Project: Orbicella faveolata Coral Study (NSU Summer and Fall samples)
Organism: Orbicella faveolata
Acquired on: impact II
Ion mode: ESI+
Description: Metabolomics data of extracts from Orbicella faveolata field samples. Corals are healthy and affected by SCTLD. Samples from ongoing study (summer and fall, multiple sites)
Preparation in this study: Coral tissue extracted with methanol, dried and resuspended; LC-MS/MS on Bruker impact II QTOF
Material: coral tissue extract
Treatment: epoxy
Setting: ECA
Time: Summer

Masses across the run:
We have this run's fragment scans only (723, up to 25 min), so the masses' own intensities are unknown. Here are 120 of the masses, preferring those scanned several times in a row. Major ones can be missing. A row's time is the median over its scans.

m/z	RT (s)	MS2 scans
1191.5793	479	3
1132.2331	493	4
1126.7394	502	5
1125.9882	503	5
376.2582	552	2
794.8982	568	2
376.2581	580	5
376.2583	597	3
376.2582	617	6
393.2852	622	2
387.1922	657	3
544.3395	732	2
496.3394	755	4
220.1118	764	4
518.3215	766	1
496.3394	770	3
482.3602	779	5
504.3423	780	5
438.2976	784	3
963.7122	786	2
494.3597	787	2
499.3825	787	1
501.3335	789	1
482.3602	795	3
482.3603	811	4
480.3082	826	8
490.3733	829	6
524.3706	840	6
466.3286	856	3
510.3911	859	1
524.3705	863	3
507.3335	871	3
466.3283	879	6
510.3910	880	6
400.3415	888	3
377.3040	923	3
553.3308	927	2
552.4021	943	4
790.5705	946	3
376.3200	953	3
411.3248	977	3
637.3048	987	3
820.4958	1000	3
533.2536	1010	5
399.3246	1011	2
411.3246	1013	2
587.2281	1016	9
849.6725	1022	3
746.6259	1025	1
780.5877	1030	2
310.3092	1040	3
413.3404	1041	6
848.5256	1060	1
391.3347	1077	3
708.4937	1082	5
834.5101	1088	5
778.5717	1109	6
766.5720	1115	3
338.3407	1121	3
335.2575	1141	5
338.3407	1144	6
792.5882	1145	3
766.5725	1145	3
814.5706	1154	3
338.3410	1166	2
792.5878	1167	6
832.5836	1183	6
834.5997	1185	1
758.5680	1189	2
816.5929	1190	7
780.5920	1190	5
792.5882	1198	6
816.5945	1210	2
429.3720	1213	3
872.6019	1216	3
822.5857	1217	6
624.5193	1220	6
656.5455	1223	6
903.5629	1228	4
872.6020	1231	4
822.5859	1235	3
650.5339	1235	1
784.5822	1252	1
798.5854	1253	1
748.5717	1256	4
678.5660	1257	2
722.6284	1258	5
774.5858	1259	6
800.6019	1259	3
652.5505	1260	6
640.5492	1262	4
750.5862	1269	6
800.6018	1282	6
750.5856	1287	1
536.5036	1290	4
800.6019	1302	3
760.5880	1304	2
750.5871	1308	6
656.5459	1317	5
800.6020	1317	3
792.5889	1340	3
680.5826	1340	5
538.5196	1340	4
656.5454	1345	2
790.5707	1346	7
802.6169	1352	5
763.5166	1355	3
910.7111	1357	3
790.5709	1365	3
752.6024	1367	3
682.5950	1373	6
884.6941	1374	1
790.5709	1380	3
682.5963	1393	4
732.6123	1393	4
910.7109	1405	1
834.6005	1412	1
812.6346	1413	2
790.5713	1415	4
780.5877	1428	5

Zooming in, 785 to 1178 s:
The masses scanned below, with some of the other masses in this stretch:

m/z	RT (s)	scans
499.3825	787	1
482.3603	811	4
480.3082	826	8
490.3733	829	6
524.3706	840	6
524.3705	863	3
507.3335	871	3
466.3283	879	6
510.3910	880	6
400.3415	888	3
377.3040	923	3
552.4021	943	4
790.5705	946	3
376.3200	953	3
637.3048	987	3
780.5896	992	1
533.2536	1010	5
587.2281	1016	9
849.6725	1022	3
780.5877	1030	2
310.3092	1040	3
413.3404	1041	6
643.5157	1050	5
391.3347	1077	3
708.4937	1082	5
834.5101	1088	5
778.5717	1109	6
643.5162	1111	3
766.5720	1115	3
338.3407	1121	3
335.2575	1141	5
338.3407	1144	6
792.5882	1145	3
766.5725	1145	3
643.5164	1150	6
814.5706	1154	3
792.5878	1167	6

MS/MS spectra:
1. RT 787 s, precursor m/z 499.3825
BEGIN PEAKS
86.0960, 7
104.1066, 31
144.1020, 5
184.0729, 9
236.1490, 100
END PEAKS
Small ions: 104.1066 C5H14NO+, 86.0960 C5H12N+. Often a marker: 104.1066 (choline); isomers are possible.

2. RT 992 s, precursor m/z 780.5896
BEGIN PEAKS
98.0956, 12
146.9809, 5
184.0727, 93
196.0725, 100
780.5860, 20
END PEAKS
Best ion formula, uncertain: C45H83NO7P+.
Annotated peaks:
  780.5860: precursor
  196.0725: C6H15NO4P+
  98.0956: C6H12N+

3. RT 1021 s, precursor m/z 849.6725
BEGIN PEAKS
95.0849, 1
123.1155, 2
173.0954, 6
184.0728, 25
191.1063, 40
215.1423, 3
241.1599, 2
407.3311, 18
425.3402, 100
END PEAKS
Best ion formula, uncertain: C58H89O4+. Class: Steroids and steroid derivatives.
Annotated peaks:
  425.3402: C29H45O2+
  407.3311: C29H43O+
  191.1063: C12H15O2+
  173.0954: C12H13O+

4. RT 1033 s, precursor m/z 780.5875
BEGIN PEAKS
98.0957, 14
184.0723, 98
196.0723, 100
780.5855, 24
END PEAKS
Best ion formula, uncertain: C45H83NO7P+.
Annotated peaks:
  780.5855: precursor
  196.0723: C6H15NO4P+
  98.0957: C6H12N+

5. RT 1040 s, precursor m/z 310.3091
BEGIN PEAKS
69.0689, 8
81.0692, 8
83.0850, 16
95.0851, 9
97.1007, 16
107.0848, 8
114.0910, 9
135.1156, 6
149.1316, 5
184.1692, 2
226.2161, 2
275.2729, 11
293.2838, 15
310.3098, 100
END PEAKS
A weak lead: FA 20:1 amide, C20H39NO, [M+H]+.
Annotated peaks:
  310.3098: precursor
  293.2838: C20H37O+ loss of NH3
  275.2729: C20H35+ loss of H2O + NH3
  226.2161: C14H28NO+ loss of C6H12
  184.1692: C11H22NO+
  149.1316: C11H17+
  135.1156: C10H15+
  114.0910: C6H12NO+
  107.0848: C8H11+
  97.1007: C7H13+
  95.0851: C7H11+
  83.0850: C6H11+
  81.0692: C6H9+
  69.0689: C5H9+

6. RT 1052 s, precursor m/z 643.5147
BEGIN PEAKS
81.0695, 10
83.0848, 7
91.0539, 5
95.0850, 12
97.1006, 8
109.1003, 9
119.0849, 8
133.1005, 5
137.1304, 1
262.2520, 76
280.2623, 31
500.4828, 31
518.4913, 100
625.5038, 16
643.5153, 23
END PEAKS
C36H72N2O5P+; most likely C36H71N2O5P as [M+H]+. No structure assigned.
Chance of each structure for C36H71N2O5P [M+H]+:
  CCCCCCCCCC=CCCC=CC(O)C(COP(=O)(O)CCN)NC(=O)CCCCCCCCCCCCCCC, p=0.57
  not listed, p=0.43
Annotated peaks:
  643.5153: precursor
  625.5038: C36H70N2O4P+ loss of H2O
  518.4913: C34H64NO2+
  500.4828: C34H62NO+
  280.2623: C18H34NO+
  262.2520: C18H32N+
  133.1005: C10H13+
  119.0849: C9H11+
  109.1003: C8H13+
  97.1006: C7H13+
  95.0850: C7H11+
  91.0539: C7H7+
  83.0848: C6H11+
  81.0695: C6H9+

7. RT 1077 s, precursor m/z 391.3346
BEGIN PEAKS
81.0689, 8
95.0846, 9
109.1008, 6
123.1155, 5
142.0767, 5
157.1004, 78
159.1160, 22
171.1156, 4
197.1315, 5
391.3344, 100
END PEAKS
Best ion formula, uncertain: C29H43+. Another ion of the same compound would help confirm this.
Annotated peaks:
  391.3344: precursor
  197.1315: C15H17+
  171.1156: C13H15+
  159.1160: C12H15+
  157.1004: C12H13+
  109.1008: C8H13+
  95.0846: C7H11+
  81.0689: C6H9+

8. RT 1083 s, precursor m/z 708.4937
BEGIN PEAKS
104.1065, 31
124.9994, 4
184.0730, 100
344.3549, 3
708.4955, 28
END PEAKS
A weak lead: LPC 32:6, C40H70NO7P, [M+H]+.
Annotated peaks:
  708.4955: precursor
  124.9994: C2H6O4P+
  104.1065: C5H14NO+

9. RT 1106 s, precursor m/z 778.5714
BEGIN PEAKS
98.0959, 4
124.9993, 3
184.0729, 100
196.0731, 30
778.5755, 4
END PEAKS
C45H81NO7P+; most likely C45H80NO7P as [M+H]+. No structure assigned.
Annotated peaks:
  778.5755: precursor
  196.0731: C6H15NO4P+
  98.0959: C6H12N+

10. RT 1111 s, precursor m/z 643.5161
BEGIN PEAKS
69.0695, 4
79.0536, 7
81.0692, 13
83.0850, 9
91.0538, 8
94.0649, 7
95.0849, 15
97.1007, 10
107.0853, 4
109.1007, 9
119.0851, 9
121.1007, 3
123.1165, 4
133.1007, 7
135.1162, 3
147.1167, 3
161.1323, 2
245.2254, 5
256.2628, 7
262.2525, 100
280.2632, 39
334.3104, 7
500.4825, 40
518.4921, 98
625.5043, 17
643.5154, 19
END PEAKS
C36H72N2O5P+; most likely C36H71N2O5P as [M+H]+. No structure assigned.
Chance of each structure for C36H71N2O5P [M+H]+:
  CCCCCCCCCC=CCCC=CC(O)C(COP(=O)(O)CCN)NC(=O)CCCCCCCCCCCCCCC, p=0.57
  not listed, p=0.43
Annotated peaks:
  643.5154: precursor
  625.5043: C36H70N2O4P+ loss of H2O
  518.4921: C34H64NO2+
  500.4825: C34H62NO+
  334.3104: C22H40NO+
  280.2632: C18H34NO+
  262.2525: C18H32N+
  256.2628: C16H34NO+
  245.2254: C18H29+
  133.1007: C10H13+
  119.0851: C9H11+
  109.1007: C8H13+
  107.0853: C8H11+
  97.1007: C7H13+
  95.0849: C7H11+
  94.0649: C6H8N+
  91.0538: C7H7+
  83.0850: C6H11+
  81.0692: C6H9+
  79.0536: C6H7+
  69.0695: C5H9+

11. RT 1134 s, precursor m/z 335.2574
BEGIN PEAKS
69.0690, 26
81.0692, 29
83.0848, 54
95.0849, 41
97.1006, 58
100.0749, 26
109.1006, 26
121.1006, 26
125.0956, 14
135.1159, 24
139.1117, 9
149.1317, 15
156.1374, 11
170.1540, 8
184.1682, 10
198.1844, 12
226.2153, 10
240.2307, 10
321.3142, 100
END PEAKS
Ion formula C21H35O3+; adduct and structure open. This scan alone may not settle the call.
Chance of each structure for C21H34O3 [M+H]+:
  3-[(Z)-hexadec-7-enyl]-4-methylfuran-2,5-dione, CCCCCCCCC=CCCCCCCC1=C(C)C(=O)OC1=O, p=0.06
  CCCC(C)CC(C)CC(C)C=C(C)c1oc(=O)c(C)c(O)c1C, p=0.05
  not listed, p=0.89
Annotated peaks:
  149.1317: C11H17+
  139.1117: C9H15O+
  135.1159: C10H15+
  125.0956: C8H13O+
  121.1006: C9H13+
  109.1006: C8H13+
  97.1006: C7H13+
  95.0849: C7H11+
  83.0848: C6H11+
  81.0692: C6H9+
  69.0690: C5H9+

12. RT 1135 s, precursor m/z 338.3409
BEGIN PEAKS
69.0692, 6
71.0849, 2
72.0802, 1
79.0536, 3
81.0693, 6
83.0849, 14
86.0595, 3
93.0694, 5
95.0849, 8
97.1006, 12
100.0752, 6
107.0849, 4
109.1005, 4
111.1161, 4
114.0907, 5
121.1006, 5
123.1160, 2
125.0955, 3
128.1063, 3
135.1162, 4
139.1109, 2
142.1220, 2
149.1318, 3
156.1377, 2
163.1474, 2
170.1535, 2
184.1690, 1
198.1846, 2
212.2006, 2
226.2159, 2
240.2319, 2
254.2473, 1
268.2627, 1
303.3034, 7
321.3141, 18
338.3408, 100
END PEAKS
C22H44NO+; most likely C22H43NO as [M+H]+. No structure assigned. Class: Fatty Acyls.
Annotated peaks:
  338.3408: precursor
  321.3141: C22H41O+ loss of NH3
  303.3034: C22H39+ loss of H2O + NH3
  268.2627: C17H34NO+ loss of C5H10
  254.2473: C16H32NO+ loss of C6H12
  240.2319: C15H30NO+ loss of C7H14
  226.2159: C14H28NO+
  212.2006: C13H26NO+
  198.1846: C12H24NO+
  184.1690: C11H22NO+
  170.1535: C10H20NO+
  163.1474: C12H19+
  156.1377: C9H18NO+
  149.1318: C11H17+
  142.1220: C8H16NO+
  139.1109: C9H15O+
  135.1162: C10H15+
  128.1063: C7H14NO+
  125.0955: C8H13O+
  123.1160: C9H15+
  121.1006: C9H13+
  114.0907: C6H12NO+
  111.1161: C8H15+
  109.1005: C8H13+
  107.0849: C8H11+
  100.0752: C5H10NO+
  97.1006: C7H13+
  95.0849: C7H11+
  93.0694: C7H9+
  86.0595: C4H8NO+
  83.0849: C6H11+
  81.0693: C6H9+
  79.0536: C6H7+
  72.0802: C4H10N+
  71.0849: C5H11+
  69.0692: C5H9+

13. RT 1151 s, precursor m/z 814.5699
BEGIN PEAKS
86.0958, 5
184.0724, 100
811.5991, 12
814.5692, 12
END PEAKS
Best ion formula, uncertain: C46H82NNaO7P+. Class: Glycerophospholipids. Another ion of the same compound would help confirm this.
Annotated peaks:
  814.5692: precursor
  86.0958: C5H12N+

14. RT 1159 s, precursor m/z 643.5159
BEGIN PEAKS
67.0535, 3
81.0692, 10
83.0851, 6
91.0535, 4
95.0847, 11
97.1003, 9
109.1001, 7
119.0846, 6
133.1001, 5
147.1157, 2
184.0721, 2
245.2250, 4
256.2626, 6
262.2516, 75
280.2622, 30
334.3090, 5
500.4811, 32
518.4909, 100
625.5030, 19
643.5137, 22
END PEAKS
C36H72N2O5P+; most likely C36H71N2O5P as [M+H]+. No structure assigned.
Chance of each structure for C36H71N2O5P [M+H]+:
  CCCCCCCCCC=CCCC=CC(O)C(COP(=O)(O)CCN)NC(=O)CCCCCCCCCCCCCCC, p=0.57
  not listed, p=0.43
Annotated peaks:
  643.5137: precursor
  625.5030: C36H70N2O4P+ loss of H2O
  518.4909: C34H64NO2+
  500.4811: C34H62NO+
  334.3090: C22H40NO+
  280.2622: C18H34NO+
  262.2516: C18H32N+
  256.2626: C16H34NO+
  133.1001: C10H13+
  119.0846: C9H11+
  109.1001: C8H13+
  97.1003: C7H13+
  95.0847: C7H11+
  91.0535: C7H7+
  83.0851: C6H11+
  81.0692: C6H9+

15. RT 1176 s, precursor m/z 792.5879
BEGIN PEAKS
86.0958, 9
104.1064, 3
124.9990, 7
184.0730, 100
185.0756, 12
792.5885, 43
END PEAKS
[M+H]+ of PC O-38:6, C46H82NO7P (rule-based lipid annotation).
Annotated peaks:
  792.5885: precursor
  124.9990: C2H6O4P+
  86.0958: C5H12N+

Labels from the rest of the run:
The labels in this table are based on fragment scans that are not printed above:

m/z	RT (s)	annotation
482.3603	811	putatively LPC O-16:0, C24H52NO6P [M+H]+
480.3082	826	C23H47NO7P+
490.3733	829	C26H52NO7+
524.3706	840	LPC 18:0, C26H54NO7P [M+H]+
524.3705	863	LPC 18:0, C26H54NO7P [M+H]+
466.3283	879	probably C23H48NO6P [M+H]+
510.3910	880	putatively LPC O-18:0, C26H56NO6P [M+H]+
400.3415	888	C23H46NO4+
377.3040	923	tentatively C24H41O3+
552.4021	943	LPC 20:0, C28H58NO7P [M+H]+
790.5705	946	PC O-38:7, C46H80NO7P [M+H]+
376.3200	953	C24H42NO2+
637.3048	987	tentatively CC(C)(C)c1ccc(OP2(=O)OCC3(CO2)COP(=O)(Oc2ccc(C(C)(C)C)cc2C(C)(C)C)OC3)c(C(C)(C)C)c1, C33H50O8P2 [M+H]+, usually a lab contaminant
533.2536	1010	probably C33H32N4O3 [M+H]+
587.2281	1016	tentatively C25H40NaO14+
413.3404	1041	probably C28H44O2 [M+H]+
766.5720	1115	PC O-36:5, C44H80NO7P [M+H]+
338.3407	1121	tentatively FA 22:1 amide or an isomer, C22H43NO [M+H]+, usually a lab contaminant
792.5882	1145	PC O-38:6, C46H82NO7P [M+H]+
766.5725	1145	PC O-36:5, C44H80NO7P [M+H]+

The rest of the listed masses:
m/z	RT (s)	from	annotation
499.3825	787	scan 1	unlabelled
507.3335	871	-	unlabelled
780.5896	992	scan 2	tentatively C45H83NO7P+
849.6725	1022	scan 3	tentatively C58H89O4+
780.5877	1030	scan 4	tentatively C45H83NO7P+
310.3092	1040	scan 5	tentatively FA 20:1 amide, C20H39NO [M+H]+
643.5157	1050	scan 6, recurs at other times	probably C36H71N2O5P [M+H]+ (perhaps background, or a peak's tail)
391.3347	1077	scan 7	tentatively C29H43+
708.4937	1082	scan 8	tentatively LPC 32:6, C40H70NO7P [M+H]+
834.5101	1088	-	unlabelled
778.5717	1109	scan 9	probably C45H80NO7P [M+H]+
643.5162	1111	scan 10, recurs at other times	probably C36H71N2O5P [M+H]+ (perhaps background, or a peak's tail)
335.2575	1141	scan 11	probably C21H35O3+
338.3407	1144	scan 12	probably C22H43NO [M+H]+
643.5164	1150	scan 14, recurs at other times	probably C36H71N2O5P [M+H]+ (perhaps background, or a peak's tail)
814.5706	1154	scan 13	tentatively C46H82NNaO7P+
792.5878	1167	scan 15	PC O-38:6, C46H82NO7P [M+H]+